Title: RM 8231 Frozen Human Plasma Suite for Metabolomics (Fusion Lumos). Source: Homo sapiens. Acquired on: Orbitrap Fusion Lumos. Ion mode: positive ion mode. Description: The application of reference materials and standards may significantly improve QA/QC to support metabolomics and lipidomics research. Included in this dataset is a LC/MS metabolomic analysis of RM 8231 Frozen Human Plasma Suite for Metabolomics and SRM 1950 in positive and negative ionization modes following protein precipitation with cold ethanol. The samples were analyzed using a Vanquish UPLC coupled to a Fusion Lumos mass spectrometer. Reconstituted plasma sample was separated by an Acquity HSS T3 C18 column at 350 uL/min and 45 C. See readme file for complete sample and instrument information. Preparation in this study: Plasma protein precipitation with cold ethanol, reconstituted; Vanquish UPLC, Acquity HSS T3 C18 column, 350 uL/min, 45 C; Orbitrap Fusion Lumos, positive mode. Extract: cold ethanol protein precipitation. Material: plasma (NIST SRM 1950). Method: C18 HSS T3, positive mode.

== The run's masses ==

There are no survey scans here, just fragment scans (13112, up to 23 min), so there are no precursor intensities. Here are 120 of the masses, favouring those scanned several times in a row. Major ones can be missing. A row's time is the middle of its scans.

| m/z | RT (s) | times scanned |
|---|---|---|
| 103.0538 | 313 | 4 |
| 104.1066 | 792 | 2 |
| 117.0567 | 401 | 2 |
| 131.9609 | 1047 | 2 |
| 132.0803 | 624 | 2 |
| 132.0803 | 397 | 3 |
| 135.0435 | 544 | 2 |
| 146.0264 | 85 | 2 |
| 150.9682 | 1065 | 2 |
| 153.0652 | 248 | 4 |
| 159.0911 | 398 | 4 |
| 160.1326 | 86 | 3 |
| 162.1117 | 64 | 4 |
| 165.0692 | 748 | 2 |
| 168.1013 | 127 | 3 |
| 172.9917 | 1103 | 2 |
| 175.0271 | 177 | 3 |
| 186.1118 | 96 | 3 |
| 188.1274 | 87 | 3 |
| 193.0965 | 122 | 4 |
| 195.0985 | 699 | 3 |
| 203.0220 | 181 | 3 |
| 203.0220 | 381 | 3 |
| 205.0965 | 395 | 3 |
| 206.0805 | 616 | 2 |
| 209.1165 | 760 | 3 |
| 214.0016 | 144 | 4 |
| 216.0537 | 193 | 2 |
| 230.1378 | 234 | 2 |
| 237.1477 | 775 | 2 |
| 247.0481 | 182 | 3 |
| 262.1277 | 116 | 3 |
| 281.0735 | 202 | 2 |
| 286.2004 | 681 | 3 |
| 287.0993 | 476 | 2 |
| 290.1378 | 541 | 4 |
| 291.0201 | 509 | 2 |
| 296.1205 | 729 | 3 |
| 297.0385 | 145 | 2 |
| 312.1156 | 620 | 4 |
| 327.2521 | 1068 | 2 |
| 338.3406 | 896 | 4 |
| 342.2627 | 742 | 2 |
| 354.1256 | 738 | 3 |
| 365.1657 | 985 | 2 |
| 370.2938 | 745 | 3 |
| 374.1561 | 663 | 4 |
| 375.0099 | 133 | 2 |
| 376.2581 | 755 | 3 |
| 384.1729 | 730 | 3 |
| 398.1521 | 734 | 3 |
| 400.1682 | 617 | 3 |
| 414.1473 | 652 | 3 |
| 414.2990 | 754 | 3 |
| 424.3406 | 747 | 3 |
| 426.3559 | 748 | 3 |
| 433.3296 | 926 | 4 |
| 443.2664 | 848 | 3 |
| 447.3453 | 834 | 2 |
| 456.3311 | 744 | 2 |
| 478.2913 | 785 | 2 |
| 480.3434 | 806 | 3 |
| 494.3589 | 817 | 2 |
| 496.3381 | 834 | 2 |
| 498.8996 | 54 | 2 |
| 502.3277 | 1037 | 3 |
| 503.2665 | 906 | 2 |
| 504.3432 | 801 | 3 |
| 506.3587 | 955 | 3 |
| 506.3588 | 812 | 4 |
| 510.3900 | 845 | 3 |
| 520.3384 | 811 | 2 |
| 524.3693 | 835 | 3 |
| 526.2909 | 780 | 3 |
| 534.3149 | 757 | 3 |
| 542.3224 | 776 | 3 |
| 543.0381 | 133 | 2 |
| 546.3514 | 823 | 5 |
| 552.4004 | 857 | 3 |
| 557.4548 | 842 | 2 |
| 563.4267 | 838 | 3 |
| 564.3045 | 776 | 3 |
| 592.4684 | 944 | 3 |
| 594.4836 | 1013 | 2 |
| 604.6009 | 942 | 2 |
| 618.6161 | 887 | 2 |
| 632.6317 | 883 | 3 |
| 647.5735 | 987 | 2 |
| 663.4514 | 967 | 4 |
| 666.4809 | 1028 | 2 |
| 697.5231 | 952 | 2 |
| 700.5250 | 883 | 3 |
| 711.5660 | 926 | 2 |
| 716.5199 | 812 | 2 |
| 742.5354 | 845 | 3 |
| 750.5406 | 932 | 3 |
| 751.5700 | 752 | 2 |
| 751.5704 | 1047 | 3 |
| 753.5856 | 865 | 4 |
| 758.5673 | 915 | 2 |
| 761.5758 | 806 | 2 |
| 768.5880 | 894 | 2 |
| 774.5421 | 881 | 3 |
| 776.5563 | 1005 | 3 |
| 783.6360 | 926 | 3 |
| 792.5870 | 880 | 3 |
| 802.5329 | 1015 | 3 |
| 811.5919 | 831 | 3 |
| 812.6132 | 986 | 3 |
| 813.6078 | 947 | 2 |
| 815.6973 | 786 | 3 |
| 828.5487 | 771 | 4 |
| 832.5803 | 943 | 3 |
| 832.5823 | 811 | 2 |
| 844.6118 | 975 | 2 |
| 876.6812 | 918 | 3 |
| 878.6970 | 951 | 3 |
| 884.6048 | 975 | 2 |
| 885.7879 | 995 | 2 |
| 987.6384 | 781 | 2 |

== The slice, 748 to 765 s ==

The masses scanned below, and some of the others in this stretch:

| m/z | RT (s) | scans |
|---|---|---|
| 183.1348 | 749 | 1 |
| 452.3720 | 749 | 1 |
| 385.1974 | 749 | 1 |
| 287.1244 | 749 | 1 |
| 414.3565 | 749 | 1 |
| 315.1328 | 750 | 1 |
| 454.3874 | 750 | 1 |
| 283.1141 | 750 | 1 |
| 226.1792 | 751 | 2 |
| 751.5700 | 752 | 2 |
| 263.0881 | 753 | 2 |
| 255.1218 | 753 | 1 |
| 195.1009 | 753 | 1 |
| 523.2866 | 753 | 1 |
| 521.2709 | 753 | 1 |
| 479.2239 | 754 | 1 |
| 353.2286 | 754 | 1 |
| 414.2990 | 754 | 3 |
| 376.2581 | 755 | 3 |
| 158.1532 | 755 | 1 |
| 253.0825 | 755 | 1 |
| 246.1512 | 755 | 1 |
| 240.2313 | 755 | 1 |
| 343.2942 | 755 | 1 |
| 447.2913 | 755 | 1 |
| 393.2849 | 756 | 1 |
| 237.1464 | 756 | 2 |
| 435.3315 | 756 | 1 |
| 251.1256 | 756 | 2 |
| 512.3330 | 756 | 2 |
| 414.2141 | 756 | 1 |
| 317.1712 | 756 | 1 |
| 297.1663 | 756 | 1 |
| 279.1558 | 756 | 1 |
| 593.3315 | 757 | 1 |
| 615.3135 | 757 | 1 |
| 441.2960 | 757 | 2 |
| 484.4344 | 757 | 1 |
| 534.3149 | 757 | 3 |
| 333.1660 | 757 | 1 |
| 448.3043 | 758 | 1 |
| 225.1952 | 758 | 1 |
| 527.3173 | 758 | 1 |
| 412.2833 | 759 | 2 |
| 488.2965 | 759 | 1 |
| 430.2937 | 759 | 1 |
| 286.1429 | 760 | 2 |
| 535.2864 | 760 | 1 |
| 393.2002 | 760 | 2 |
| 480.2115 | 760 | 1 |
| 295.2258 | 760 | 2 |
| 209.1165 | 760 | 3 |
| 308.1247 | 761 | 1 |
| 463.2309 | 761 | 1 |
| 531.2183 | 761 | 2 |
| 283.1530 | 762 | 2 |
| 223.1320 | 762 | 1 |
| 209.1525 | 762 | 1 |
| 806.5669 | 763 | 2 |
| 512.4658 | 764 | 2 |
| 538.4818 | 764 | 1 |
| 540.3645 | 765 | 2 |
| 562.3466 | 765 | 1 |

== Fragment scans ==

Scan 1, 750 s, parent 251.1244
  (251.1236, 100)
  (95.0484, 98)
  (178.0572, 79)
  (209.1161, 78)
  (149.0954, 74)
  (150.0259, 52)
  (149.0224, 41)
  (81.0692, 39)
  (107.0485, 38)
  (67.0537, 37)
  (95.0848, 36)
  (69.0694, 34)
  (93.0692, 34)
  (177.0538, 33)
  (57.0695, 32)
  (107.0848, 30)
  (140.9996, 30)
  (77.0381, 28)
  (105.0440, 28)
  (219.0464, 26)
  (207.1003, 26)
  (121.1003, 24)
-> Ion formula probably C12H20NaO4+. This spectrum alone may not be enough to confirm it.
Peak formulas, by exact mass: m/z 251.1236 C12H20NaO4+ (precursor); m/z 209.1161 C12H17O3+; m/z 149.0954 C10H13O+; m/z 121.1003 C9H13+ loss of C3H7NaO4; m/z 107.0848 C8H11+ loss of C4H9NaO4; m/z 107.0485 C7H7O+; m/z 95.0848 C7H11+ loss of C5H9NaO4; m/z 95.0484 C6H7O+ loss of C6H13NaO3; m/z 93.0692 C7H9+ loss of C5H11NaO4; m/z 81.0692 C6H9+ loss of C6H11NaO4; m/z 77.0381 C6H5+; m/z 69.0694 C5H9+ loss of C7H11NaO4; m/z 67.0537 C5H7+ loss of C7H13NaO4; m/z 57.0695 C4H9+ loss of C8H11NaO4

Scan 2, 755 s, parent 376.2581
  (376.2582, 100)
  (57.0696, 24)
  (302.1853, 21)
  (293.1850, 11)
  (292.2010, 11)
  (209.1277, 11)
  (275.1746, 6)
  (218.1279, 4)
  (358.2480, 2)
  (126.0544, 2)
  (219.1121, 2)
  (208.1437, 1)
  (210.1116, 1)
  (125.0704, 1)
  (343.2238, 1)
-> Likely CC(C)(C)C(=O)Nc1cc(NC(=O)C(C)(C)C)cc(NC(=O)C(C)(C)C)c1 (C21H33N3O3, [M+H]+).
Peak formulas, by exact mass: m/z 376.2582 C21H34N3O3+ (precursor); m/z 302.1853 C19H26O3+•; m/z 292.2010 C18H28O3+•; m/z 219.1121 C12H15N2O2+ loss of C9H19NO; m/z 218.1279 C12H16N3O+ loss of C9H18O2; m/z 210.1116 C11H16NO3+ loss of C10H18N2; m/z 209.1277 C11H17N2O2+ loss of C10H17NO; m/z 208.1437 C11H18N3O+ loss of C10H16O2; m/z 126.0544 C6H8NO2+; m/z 125.0704 C6H9N2O+; m/z 57.0696 C4H9+ (*C(C)(C)C)
Ranked candidates for C21H33N3O3 [M+H]+: 75% CC(C)(C)C(=O)Nc1cc(NC(=O)C(C)(C)C)cc(NC(=O)C(C)(C)C)c1; 25% none of these

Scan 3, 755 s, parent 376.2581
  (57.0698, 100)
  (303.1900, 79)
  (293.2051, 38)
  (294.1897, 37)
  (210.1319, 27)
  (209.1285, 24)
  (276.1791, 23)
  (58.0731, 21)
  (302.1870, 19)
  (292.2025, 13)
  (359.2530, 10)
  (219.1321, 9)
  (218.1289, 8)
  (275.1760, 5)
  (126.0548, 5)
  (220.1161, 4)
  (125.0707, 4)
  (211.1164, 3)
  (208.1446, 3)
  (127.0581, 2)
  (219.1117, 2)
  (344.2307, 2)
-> [M+H]+ of C21H33N3O3; best candidate, uncertain: CC(C)(C)C(=O)Nc1cc(NC(=O)C(C)(C)C)cc(NC(=O)C(C)(C)C)c1. Much of the strong signal is not assigned to this ion.

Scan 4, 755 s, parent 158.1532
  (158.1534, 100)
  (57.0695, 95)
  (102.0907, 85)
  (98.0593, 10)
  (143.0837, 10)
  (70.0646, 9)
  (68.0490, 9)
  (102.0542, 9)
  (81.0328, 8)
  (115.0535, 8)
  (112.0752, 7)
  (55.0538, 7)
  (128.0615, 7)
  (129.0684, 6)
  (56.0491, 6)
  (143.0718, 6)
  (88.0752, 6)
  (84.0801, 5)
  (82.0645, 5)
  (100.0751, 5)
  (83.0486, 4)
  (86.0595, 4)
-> Ion C9H20NO+, likely [M+H]+ of C9H19NO; structure open.
Peak formulas, by exact mass: m/z 158.1534 C9H20NO+ (precursor); m/z 102.0907 C5H12NO+ loss of C4H8; m/z 100.0751 C5H10NO+ loss of C4H10; m/z 88.0752 C4H10NO+ loss of C5H10; m/z 86.0595 C4H8NO+ loss of C5H12; m/z 84.0801 C5H10N+ loss of C4H10O; m/z 83.0486 C5H7O+; m/z 82.0645 C5H8N+; m/z 70.0646 C4H8N+ loss of C5H12O; m/z 68.0490 C4H6N+; m/z 57.0695 C4H9+ loss of C5H11NO; m/z 56.0491 C3H6N+ loss of C6H14O; m/z 55.0538 C4H7+ loss of C5H13NO

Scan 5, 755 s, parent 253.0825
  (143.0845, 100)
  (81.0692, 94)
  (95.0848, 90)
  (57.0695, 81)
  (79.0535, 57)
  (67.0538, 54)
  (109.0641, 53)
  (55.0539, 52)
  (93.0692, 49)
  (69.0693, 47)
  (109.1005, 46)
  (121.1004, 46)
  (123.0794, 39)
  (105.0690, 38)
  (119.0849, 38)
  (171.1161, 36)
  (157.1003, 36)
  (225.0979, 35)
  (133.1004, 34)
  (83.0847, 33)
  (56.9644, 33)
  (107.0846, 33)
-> Ion formula probably C14H14NaO3+. Another ion of the same compound would help confirm this.
Peak formulas, by exact mass: m/z 157.1003 C12H13+ loss of C2HNaO3; m/z 143.0845 C11H11+ loss of C3H3NaO3; m/z 133.1004 C10H13+ loss of C4HNaO3; m/z 123.0794 C8H11O+ loss of C6H3NaO2; m/z 119.0849 C9H11+ loss of C5H3NaO3; m/z 109.0641 C7H9O+ loss of C7H5NaO2; m/z 107.0846 C8H11+ loss of C6H3NaO3; m/z 105.0690 C8H9+ loss of C6H5NaO3; m/z 95.0848 C7H11+ loss of C7H3NaO3; m/z 93.0692 C7H9+ loss of C7H5NaO3; m/z 83.0847 C6H11+ loss of C8H3NaO3; m/z 81.0692 C6H9+ loss of C8H5NaO3; m/z 79.0535 C6H7+ loss of C8H7NaO3; m/z 69.0693 C5H9+ loss of C9H5NaO3; m/z 67.0538 C5H7+ loss of C9H7NaO3; m/z 57.0695 C4H9+ loss of C10H5NaO3; m/z 55.0539 C4H7+ loss of C10H7NaO3

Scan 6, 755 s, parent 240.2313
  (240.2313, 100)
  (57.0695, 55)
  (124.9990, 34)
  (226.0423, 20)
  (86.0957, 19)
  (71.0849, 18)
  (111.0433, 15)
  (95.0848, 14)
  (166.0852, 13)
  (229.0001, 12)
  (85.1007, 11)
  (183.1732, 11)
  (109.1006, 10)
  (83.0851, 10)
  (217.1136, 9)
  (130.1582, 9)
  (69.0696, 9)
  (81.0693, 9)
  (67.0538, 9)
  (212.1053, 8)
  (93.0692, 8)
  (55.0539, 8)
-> Ion formula C15H30NO+; adduct and structure open. A better scan would help confirm this.
Peak formulas, by exact mass: m/z 240.2313 C15H30NO+ (precursor); m/z 183.1732 C12H23O+ loss of C3H7N; m/z 130.1582 C8H20N+ loss of C7H10O; m/z 109.1006 C8H13+ loss of C7H17NO; m/z 95.0848 C7H11+ loss of C8H19NO; m/z 93.0692 C7H9+; m/z 86.0957 C5H12N+ loss of C10H18O; m/z 85.1007 C6H13+ loss of C9H17NO; m/z 83.0851 C6H11+ loss of C9H19NO; m/z 81.0693 C6H9+ loss of C9H21NO; m/z 71.0849 C5H11+ loss of C10H19NO; m/z 69.0696 C5H9+ loss of C10H21NO; m/z 67.0538 C5H7+ loss of C10H23NO; m/z 57.0695 C4H9+ loss of C11H21NO; m/z 55.0539 C4H7+ loss of C11H23NO

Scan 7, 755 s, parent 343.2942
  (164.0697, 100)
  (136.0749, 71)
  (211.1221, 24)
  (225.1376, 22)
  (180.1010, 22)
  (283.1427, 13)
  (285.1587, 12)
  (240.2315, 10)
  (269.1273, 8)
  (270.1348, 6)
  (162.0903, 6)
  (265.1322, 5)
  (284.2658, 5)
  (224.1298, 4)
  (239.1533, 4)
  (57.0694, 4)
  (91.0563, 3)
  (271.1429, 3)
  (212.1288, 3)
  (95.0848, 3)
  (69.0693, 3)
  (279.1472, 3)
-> Ion formula C19H39N2O3+; adduct and structure open. A better scan would help confirm this.

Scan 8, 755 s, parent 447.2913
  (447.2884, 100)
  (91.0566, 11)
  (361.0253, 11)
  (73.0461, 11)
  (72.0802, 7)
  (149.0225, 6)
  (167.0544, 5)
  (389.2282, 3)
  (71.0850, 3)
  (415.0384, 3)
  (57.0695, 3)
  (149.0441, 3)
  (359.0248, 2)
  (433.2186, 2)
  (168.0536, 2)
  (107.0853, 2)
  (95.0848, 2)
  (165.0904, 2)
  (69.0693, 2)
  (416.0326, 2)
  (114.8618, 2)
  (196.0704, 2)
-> By mass alone: 165.0904 C10H13O2+, 107.0853 C8H11+, 95.0848 C7H11+, 72.0802 C4H10N+, 71.0850 C5H11+, 69.0693 C5H9+, 57.0695 C4H9+.

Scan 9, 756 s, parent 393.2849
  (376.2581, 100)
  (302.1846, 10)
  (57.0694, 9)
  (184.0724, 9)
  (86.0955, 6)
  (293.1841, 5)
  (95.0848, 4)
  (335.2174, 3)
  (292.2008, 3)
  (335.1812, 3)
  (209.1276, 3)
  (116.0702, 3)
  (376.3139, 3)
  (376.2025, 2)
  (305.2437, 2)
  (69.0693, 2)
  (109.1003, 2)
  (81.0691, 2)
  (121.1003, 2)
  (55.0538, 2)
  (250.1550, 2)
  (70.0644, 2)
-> Comes out with scan 2, and together they fit one molecule, C21H33N3O3, as [M+H]+ there and [M+NH4]+ here. The ion is then C21H37N4O3+.

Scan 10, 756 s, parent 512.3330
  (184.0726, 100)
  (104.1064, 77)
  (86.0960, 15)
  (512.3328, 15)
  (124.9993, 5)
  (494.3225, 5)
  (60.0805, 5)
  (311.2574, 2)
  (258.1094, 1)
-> Tentatively the lipid LPC 16:0;O (C24H50NO8P, [M+H]+).
Peak formulas, by exact mass: m/z 512.3328 C24H51NO8P+ (precursor); m/z 184.0726 C5H15NO4P+; m/z 124.9993 C2H6O4P+; m/z 104.1064 C5H14NO+; m/z 86.0960 C5H12N+; m/z 60.0805 C3H10N+

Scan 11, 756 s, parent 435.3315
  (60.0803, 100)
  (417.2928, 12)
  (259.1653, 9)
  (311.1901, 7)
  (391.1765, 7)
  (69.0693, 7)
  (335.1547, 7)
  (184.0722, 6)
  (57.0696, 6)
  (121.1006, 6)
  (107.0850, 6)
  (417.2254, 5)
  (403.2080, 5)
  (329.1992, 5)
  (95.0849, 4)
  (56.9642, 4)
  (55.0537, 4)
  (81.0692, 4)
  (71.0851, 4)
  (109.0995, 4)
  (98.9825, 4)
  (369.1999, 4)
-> By mass alone: 121.1006 C9H13+, 107.0850 C8H11+, 69.0693 C5H9+, 60.0803 C3H10N+, 57.0696 C4H9+. Candidate ion formulas, none certain: C24H43N4O3+ 0.29.

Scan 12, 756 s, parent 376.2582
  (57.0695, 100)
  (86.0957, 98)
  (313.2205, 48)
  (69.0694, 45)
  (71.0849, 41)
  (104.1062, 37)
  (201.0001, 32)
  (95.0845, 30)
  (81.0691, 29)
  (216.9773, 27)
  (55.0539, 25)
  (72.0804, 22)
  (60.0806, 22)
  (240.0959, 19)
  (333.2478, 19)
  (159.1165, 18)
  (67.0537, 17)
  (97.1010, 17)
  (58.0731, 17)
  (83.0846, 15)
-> Ion C21H34N3O3+, likely [M+H]+ of C21H33N3O3; structure open. A better scan would help confirm this.
Peak formulas, by exact mass: m/z 159.1165 C12H15+; m/z 104.1062 C5H14NO+; m/z 97.1010 C7H13+; m/z 95.0845 C7H11+; m/z 86.0957 C5H12N+; m/z 83.0846 C6H11+; m/z 81.0691 C6H9+; m/z 72.0804 C4H10N+; m/z 71.0849 C5H11+; m/z 69.0694 C5H9+; m/z 67.0537 C5H7+; m/z 60.0806 C3H10N+; m/z 57.0695 C4H9+; m/z 55.0539 C4H7+
Ranked candidates for C21H33N3O3 [M+H]+: 42% CC(C)(C)C(=O)Nc1cc(NC(=O)C(C)(C)C)cc(NC(=O)C(C)(C)C)c1; 5% CC(C)(C)C(=O)Nc1ccc(NC(=O)C(C)(C)C)c(NC(=O)C(C)(C)C)c1; 4% CC(C)(C)C(=O)Nc1cccc(NC(=O)C(C)(C)C)c1NC(=O)C(C)(C)C; 4% CC(C)CC(=O)Nc1cc(NC(=O)C(C)(C)C)cc(NC(=O)C(C)(C)C)c1; 3% N-[3,5-bis(2-methylbutanoylamino)phenyl]-2-methylbutanamide, CCC(C)C(=O)Nc1cc(NC(=O)C(C)CC)cc(NC(=O)C(C)CC)c1; 42% none of these

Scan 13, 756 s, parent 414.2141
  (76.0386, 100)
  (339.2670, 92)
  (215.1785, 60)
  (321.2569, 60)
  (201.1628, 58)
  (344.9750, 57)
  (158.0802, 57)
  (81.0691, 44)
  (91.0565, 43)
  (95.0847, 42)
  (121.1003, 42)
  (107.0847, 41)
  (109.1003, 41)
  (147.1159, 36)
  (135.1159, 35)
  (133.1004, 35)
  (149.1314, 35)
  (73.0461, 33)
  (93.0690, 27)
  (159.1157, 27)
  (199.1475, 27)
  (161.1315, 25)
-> Appears at about the same time as scan 2, and together they fit one molecule, C21H33N3O3, as [M+H]+ there and [M+K]+ here. That would make the ion C21H33KN3O3+.
Peak formulas, by exact mass: m/z 215.1785 C16H23+ loss of C5H10KN3O3; m/z 201.1628 C15H21+; m/z 199.1475 C15H19+; m/z 161.1315 C12H17+; m/z 159.1157 C12H15+; m/z 158.0802 C7H12NO3+; m/z 149.1314 C11H17+; m/z 147.1159 C11H15+; m/z 135.1159 C10H15+; m/z 133.1004 C10H13+; m/z 121.1003 C9H13+; m/z 109.1003 C8H13+; m/z 107.0847 C8H11+; m/z 95.0847 C7H11+; m/z 93.0690 C7H9+; m/z 81.0691 C6H9+; m/z 76.0386 C2H6NO2+

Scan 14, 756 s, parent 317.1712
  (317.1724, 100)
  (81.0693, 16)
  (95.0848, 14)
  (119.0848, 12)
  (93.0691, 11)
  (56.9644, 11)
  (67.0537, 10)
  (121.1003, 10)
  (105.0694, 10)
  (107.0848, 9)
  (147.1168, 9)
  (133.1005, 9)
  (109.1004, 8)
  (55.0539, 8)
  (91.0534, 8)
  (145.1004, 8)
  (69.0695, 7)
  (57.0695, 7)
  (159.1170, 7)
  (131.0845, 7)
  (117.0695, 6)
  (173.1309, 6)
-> By mass alone: 173.1309 C13H17+, 145.1004 C11H13+, 133.1005 C10H13+, 131.0845 C10H11+, 121.1003 C9H13+, 119.0848 C9H11+, 117.0695 C9H9+, 109.1004 C8H13+, 107.0848 C8H11+, 105.0694 C8H9+, 95.0848 C7H11+, 93.0691 C7H9+, 91.0534 C7H7+, 81.0693 C6H9+, 69.0695 C5H9+, 67.0537 C5H7+, 57.0695 C4H9+, 55.0539 C4H7+. Often a marker: 91.0534 (benzyl or tropylium); isomers are possible. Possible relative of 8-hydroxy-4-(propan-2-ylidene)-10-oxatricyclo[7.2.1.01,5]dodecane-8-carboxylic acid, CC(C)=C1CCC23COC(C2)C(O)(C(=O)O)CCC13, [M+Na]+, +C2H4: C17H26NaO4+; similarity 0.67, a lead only.

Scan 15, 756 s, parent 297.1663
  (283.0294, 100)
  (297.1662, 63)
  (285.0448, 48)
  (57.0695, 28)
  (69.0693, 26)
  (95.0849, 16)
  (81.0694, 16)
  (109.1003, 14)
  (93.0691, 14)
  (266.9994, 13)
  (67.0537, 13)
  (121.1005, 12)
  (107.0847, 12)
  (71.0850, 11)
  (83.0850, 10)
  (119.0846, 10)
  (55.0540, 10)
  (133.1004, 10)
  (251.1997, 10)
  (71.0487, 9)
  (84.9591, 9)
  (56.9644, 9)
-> By mass alone: 133.1004 C10H13+, 121.1005 C9H13+, 119.0846 C9H11+, 109.1003 C8H13+, 107.0847 C8H11+, 95.0849 C7H11+, 93.0691 C7H9+, 83.0850 C6H11+, 81.0694 C6H9+, 71.0850 C5H11+, 71.0487 C4H7O+, 69.0693 C5H9+, 67.0537 C5H7+, 57.0695 C4H9+, 55.0540 C4H7+.

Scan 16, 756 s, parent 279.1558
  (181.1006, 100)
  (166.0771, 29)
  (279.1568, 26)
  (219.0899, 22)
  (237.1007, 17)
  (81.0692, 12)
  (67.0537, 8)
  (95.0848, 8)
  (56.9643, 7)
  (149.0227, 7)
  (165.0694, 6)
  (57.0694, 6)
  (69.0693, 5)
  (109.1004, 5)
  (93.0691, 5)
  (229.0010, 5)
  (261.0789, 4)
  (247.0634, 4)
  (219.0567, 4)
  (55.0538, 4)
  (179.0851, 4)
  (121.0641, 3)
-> Ion formula probably C16H23O4+.
Peak formulas, by exact mass: m/z 279.1568 C16H23O4+ (precursor); m/z 181.1006 C14H13+; m/z 166.0771 C13H10+•; m/z 165.0694 C13H9+; m/z 149.0227 C8H5O3+ loss of C8H18O; m/z 109.1004 C8H13+ loss of C8H10O4; m/z 95.0848 C7H11+ loss of C9H12O4; m/z 93.0691 C7H9+ loss of C9H14O4; m/z 81.0692 C6H9+ loss of C10H14O4; m/z 69.0693 C5H9+; m/z 67.0537 C5H7+; m/z 57.0694 C4H9+

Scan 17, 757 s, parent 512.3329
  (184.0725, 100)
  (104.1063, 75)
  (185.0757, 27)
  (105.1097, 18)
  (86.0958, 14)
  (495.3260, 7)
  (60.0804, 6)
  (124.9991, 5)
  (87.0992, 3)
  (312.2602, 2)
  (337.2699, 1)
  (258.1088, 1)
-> Tentatively the lipid LPC 16:0;O (C24H50NO8P, [M+H]+).
Peak formulas, by exact mass: m/z 184.0725 C5H15NO4P+; m/z 124.9991 C2H6O4P+; m/z 104.1063 C5H14NO+; m/z 86.0958 C5H12N+; m/z 60.0804 C3H10N+

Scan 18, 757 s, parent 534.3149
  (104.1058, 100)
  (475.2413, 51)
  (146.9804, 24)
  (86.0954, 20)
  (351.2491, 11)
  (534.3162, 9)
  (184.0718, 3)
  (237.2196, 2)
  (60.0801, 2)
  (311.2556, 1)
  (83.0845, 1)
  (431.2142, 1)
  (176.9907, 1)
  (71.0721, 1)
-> Comes out with scan 10, and together they fit one molecule, C24H50NO8P, as [M+H]+ there and [M+Na]+ here. Tentatively the lipid LPC 16:0;O (C24H50NO8P, [M+Na]+).
Peak formulas, by exact mass: m/z 534.3162 C24H50NNaO8P+ (precursor); m/z 475.2413 C21H41NaO8P+ loss of C3H9N; m/z 351.2491 C19H36NaO4+ loss of C5H14NO4P; m/z 146.9804 C2H5NaO4P+; m/z 104.1058 C5H14NO+; m/z 86.0954 C5H12N+

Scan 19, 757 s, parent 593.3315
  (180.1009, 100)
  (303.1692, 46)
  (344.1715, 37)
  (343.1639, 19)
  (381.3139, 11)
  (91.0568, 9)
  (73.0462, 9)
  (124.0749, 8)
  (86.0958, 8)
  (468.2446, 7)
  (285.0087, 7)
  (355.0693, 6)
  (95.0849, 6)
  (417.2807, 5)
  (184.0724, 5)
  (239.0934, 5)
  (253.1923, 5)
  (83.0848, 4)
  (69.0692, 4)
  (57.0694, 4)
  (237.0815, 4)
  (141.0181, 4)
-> [M+H]+ of C33H44N4O6; best candidate, uncertain: Urobilinogen, CCC1=C(C)C(Cc2[nH]c(Cc3[nH]c(CC4NC(=O)C(C)=C4CC)c(C)c3CCC(=O)O)c(CCC(=O)O)c2C)NC1=O.
Peak formulas, by exact mass: m/z 468.2446 C26H34N3O5+ loss of C7H11NO; m/z 344.1715 C19H24N2O4+•; m/z 343.1639 C19H23N2O4+; m/z 303.1692 C17H23N2O3+; m/z 253.1923 C19H25+; m/z 180.1009 C10H14NO2+; m/z 124.0749 C7H10NO+; m/z 95.0849 C7H11+; m/z 86.0958 C5H12N+; m/z 83.0848 C6H11+; m/z 69.0692 C5H9+
Ranked candidates for C33H44N4O6 [M+H]+: 56% Urobilinogen, CCC1=C(C)C(Cc2[nH]c(Cc3[nH]c(CC4NC(=O)C(C)=C4CC)c(C)c3CCC(=O)O)c(CCC(=O)O)c2C)NC1=O; 6% CCC1=C(C)C(Cc2[nH]c(Cc3[nH]c(CC4NC(=O)C(CC)=C4C)c(C)c3CCC(=O)O)c(CCC(=O)O)c2C)NC1=O; 38% none of these

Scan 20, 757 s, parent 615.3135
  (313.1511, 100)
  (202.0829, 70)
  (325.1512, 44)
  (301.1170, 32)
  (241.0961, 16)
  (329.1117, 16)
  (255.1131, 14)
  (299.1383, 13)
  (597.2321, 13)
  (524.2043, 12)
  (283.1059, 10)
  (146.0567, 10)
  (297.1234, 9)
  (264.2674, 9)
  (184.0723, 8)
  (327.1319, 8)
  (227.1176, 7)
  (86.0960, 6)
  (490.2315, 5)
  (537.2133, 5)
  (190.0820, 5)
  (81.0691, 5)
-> Appears at about the same time as scan 19, and the two masses fit one molecule, C33H44N4O6, as [M+H]+ there and [M+Na]+ here. So this ion is probably C33H44N4NaO6+.
Peak formulas, by exact mass: m/z 327.1319 C18H19N2O4+; m/z 313.1511 C16H22N2NaO3+; m/z 299.1383 C20H20NaO+; m/z 297.1234 C20H18NaO+; m/z 283.1059 C16H15N2O3+; m/z 264.2674 C18H34N+; m/z 241.0961 C14H13N2O2+; m/z 202.0829 C10H13NNaO2+; m/z 190.0820 C9H13NNaO2+; m/z 146.0567 C7H9NNaO+; m/z 86.0960 C5H12N+; m/z 81.0691 C6H9+
Ranked candidates for C33H44N4O6 [M+Na]+: 46% Urobilinogen, CCC1=C(C)C(Cc2[nH]c(Cc3[nH]c(CC4NC(=O)C(C)=C4CC)c(C)c3CCC(=O)O)c(CCC(=O)O)c2C)NC1=O; 4% CCC1=C(C)C(Cc2[nH]c(Cc3[nH]c(CC4NC(=O)C(CC)=C4C)c(C)c3CCC(=O)O)c(CCC(=O)O)c2C)NC1=O; 50% none of these

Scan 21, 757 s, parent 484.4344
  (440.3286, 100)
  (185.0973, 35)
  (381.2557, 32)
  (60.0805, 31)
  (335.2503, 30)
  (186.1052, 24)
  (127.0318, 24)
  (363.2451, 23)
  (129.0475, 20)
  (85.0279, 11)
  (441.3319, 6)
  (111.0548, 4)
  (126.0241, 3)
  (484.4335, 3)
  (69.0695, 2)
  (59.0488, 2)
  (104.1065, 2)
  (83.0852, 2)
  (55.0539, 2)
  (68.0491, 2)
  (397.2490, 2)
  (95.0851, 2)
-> Ion formula probably C29H58NO4+. A better scan would help confirm this. Much of the strong signal is not assigned to this ion.

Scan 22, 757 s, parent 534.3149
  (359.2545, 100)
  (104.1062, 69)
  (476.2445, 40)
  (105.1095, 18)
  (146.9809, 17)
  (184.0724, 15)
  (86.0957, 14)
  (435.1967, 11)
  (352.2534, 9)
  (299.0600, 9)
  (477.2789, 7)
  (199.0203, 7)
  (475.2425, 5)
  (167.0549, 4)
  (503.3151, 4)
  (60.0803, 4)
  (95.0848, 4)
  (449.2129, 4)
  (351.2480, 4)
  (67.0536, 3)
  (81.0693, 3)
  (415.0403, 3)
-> Elutes with scan 10, and the two masses fit one molecule, C24H50NO8P, as [M+H]+ there and [M+Na]+ here. Tentatively the lipid LPC 16:0;O (C24H50NO8P, [M+Na]+).
Peak formulas, by exact mass: m/z 359.2545 C23H35O3+; m/z 146.9809 C2H5NaO4P+; m/z 104.1062 C5H14NO+; m/z 95.0848 C7H11+; m/z 86.0957 C5H12N+; m/z 60.0803 C3H10N+

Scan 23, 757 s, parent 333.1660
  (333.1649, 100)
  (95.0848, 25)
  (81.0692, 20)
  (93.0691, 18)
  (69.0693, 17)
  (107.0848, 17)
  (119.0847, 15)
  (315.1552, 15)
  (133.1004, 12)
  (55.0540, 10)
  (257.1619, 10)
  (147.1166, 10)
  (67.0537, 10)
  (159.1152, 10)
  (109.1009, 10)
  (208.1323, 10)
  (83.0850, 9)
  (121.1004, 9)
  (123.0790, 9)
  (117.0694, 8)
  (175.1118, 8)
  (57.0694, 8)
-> Ion formula probably C17H26NaO5+.
Peak formulas, by exact mass: m/z 333.1649 C17H26NaO5+ (precursor); m/z 315.1552 C17H24NaO4+ loss of H2O; m/z 159.1152 C12H15+ loss of C5H11NaO5; m/z 147.1166 C11H15+ loss of C6H11NaO5; m/z 133.1004 C10H13+; m/z 123.0790 C8H11O+; m/z 121.1004 C9H13+; m/z 119.0847 C9H11+; m/z 117.0694 C9H9+; m/z 109.1009 C8H13+; m/z 107.0848 C8H11+; m/z 95.0848 C7H11+; m/z 93.0691 C7H9+; m/z 83.0850 C6H11+; m/z 81.0692 C6H9+; m/z 69.0693 C5H9+; m/z 67.0537 C5H7+; m/z 57.0694 C4H9+; m/z 55.0540 C4H7+

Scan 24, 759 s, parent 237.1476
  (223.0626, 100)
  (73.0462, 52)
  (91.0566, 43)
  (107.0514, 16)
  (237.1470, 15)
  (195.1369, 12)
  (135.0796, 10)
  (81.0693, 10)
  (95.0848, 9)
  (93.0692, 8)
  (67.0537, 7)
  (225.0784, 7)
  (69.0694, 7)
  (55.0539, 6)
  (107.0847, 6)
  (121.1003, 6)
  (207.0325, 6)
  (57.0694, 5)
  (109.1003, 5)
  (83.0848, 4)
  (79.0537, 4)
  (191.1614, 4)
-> Ion C14H21O3+, likely [M+H]+ of C14H20O3; structure open. Much of the strong signal is not assigned to this ion.

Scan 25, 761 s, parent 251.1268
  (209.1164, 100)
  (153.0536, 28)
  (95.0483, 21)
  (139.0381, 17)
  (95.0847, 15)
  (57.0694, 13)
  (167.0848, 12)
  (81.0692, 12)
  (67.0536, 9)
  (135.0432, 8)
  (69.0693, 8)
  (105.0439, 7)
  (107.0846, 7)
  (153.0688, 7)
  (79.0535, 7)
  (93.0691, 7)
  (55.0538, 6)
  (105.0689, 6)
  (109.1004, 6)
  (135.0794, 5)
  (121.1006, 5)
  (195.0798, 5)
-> Ion C14H19O4+, likely [M+H]+ of C14H18O4; structure open.
Peak formulas, by exact mass: m/z 209.1164 C12H17O3+ loss of C2H2O; m/z 167.0848 C13H11+; m/z 153.0688 C12H9+; m/z 153.0536 C8H9O3+ loss of C6H10O; m/z 139.0381 C7H7O3+ loss of C7H12O; m/z 135.0794 C9H11O+ loss of C5H8O3; m/z 135.0432 C8H7O2+ loss of C6H12O2; m/z 121.1006 C9H13+ loss of C5H6O4; m/z 109.1004 C8H13+ loss of C6H6O4; m/z 107.0846 C8H11+ loss of C6H8O4; m/z 105.0689 C8H9+ loss of C6H10O4; m/z 95.0847 C7H11+ loss of C7H8O4; m/z 95.0483 C6H7O+ loss of C8H12O3; m/z 93.0691 C7H9+ loss of C7H10O4; m/z 81.0692 C6H9+ loss of C8H10O4; m/z 79.0535 C6H7+ loss of C8H12O4; m/z 69.0693 C5H9+ loss of C9H10O4; m/z 67.0536 C5H7+ loss of C9H12O4; m/z 57.0694 C4H9+ loss of C10H10O4; m/z 55.0538 C4H7+ loss of C10H12O4
Ranked candidates for C14H18O4 [M+H]+: 24% 4-acetyloxy-3-(3-methylbutyl)benzoic acid, CC(=O)Oc1ccc(C(=O)O)cc1CCC(C)C; 76% none of these

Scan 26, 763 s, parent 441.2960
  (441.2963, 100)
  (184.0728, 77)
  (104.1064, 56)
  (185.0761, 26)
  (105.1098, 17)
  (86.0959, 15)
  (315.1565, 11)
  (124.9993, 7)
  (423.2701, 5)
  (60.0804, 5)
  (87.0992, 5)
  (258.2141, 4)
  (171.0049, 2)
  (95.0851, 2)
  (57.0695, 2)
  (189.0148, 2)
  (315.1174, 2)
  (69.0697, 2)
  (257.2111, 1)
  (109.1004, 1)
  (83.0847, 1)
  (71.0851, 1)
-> By mass alone: 104.1064 C5H14NO+, 86.0959 C5H12N+, 60.0804 C3H10N+. Often a marker: 104.1064 (choline); isomers are possible.

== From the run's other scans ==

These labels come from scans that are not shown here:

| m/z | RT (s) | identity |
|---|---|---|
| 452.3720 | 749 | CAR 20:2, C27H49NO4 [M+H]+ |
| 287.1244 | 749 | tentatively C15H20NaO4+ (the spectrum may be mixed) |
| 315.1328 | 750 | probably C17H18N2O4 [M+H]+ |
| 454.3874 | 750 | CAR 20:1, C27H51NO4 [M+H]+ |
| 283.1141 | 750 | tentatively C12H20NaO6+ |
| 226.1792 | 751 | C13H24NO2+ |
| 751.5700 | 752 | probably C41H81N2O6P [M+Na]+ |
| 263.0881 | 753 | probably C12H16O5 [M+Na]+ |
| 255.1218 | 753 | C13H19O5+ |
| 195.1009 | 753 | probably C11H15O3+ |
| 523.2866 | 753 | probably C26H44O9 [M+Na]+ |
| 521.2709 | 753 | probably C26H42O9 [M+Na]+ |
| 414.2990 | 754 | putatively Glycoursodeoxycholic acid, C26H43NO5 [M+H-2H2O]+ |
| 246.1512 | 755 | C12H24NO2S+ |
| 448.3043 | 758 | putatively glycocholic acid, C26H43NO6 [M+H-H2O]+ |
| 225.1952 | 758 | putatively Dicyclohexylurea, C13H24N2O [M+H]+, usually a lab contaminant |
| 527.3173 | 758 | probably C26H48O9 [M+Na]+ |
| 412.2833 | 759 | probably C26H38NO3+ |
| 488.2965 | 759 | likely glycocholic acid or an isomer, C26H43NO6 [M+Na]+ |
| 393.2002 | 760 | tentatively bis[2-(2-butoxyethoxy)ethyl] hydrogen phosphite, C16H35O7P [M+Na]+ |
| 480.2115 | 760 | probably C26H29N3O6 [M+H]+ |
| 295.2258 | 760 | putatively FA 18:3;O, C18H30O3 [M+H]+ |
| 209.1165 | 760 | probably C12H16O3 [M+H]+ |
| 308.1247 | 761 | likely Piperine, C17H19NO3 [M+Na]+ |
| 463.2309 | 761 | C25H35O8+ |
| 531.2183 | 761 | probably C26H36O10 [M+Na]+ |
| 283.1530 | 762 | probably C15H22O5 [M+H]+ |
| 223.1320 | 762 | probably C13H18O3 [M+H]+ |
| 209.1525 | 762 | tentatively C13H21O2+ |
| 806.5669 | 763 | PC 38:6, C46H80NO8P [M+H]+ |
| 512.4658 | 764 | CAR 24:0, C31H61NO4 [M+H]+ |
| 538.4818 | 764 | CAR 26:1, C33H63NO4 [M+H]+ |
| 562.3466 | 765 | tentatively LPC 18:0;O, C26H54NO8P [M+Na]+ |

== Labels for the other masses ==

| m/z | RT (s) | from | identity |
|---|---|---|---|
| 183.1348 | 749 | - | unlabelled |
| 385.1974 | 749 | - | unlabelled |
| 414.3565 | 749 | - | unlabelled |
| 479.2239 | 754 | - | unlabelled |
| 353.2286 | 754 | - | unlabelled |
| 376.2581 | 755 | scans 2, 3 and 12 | likely CC(C)(C)C(=O)Nc1cc(NC(=O)C(C)(C)C)cc(NC(=O)C(C)(C)C)c1, C21H33N3O3 [M+H]+, usually a lab contaminant |
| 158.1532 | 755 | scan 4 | probably C9H19NO [M+H]+ |
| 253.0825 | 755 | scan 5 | tentatively C14H14NaO3+ |
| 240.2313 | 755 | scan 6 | probably C15H30NO+ |
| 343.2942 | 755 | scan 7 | probably C19H39N2O3+ |
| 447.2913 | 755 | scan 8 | unlabelled |
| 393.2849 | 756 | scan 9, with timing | probably [M+NH4]+ of the molecule that gives 376.2581 (C21H33N3O3), usually a lab contaminant |
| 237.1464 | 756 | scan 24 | probably C14H20O3 [M+H]+ (the spectrum may be mixed) |
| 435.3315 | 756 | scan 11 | unlabelled |
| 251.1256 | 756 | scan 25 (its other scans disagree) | probably C14H18O4 [M+H]+ |
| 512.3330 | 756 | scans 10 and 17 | tentatively LPC 16:0;O, C24H50NO8P [M+H]+ |
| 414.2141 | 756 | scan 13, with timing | probably [M+K]+ of the molecule that gives 376.2581 (C21H33N3O3), usually a lab contaminant |
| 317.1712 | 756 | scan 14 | unlabelled |
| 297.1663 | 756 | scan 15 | unlabelled |
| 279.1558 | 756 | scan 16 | tentatively C16H23O4+ |
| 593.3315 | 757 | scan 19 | tentatively Urobilinogen, C33H44N4O6 [M+H]+ |
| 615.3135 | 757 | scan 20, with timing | probably [M+Na]+ of the molecule that gives 593.3315 (tentatively Urobilinogen) |
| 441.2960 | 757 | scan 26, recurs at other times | unlabelled (perhaps background, or a peak's tail) |
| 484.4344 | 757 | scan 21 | tentatively C29H58NO4+ (the spectrum may be mixed) |
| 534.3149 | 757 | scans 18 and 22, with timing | probably [M+Na]+ of the molecule that gives 512.3330 (tentatively LPC 16:0;O) |
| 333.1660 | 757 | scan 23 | tentatively C17H26NaO5+ |
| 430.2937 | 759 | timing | probably [M+H-2H2O]+ of the molecule that gives 448.3043 (putatively glycocholic acid) |
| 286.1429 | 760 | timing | probably [M+H]+ of the molecule that gives 308.1247 (likely Piperine) |
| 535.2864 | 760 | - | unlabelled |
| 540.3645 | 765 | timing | probably [M+H]+ of the molecule that gives 562.3466 (tentatively LPC 18:0;O) |

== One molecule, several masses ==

- At 755 s, 3 masses probably come from one molecule, likely CC(C)(C)C(=O)Nc1cc(NC(=O)C(C)(C)C)cc(NC(=O)C(C)(C)C)c1 (C21H33N3O3), usually a lab contaminant: 376.2581 [M+H]+, 393.2849 [M+NH4]+ and 414.2141 [M+K]+.
- At 756 s, 2 masses probably come from one molecule, tentatively LPC 16:0;O (C24H50NO8P): 512.3330 [M+H]+ and 534.3149 [M+Na]+.
- At 757 s, 2 masses probably come from one molecule, tentatively Urobilinogen (C33H44N4O6): 593.3315 [M+H]+ and 615.3135 [M+Na]+.
- At 758 s, 2 masses probably come from one molecule, putatively glycocholic acid (C26H43NO6): 448.3043 [M+H-H2O]+ and 430.2937 [M+H-2H2O]+.
- At 761 s, 2 masses probably come from one molecule, likely Piperine (C17H19NO3): 308.1247 [M+Na]+ and 286.1429 [M+H]+.
- At 765 s, 2 masses probably come from one molecule, tentatively LPC 18:0;O (C26H54NO8P): 562.3466 [M+Na]+ and 540.3645 [M+H]+.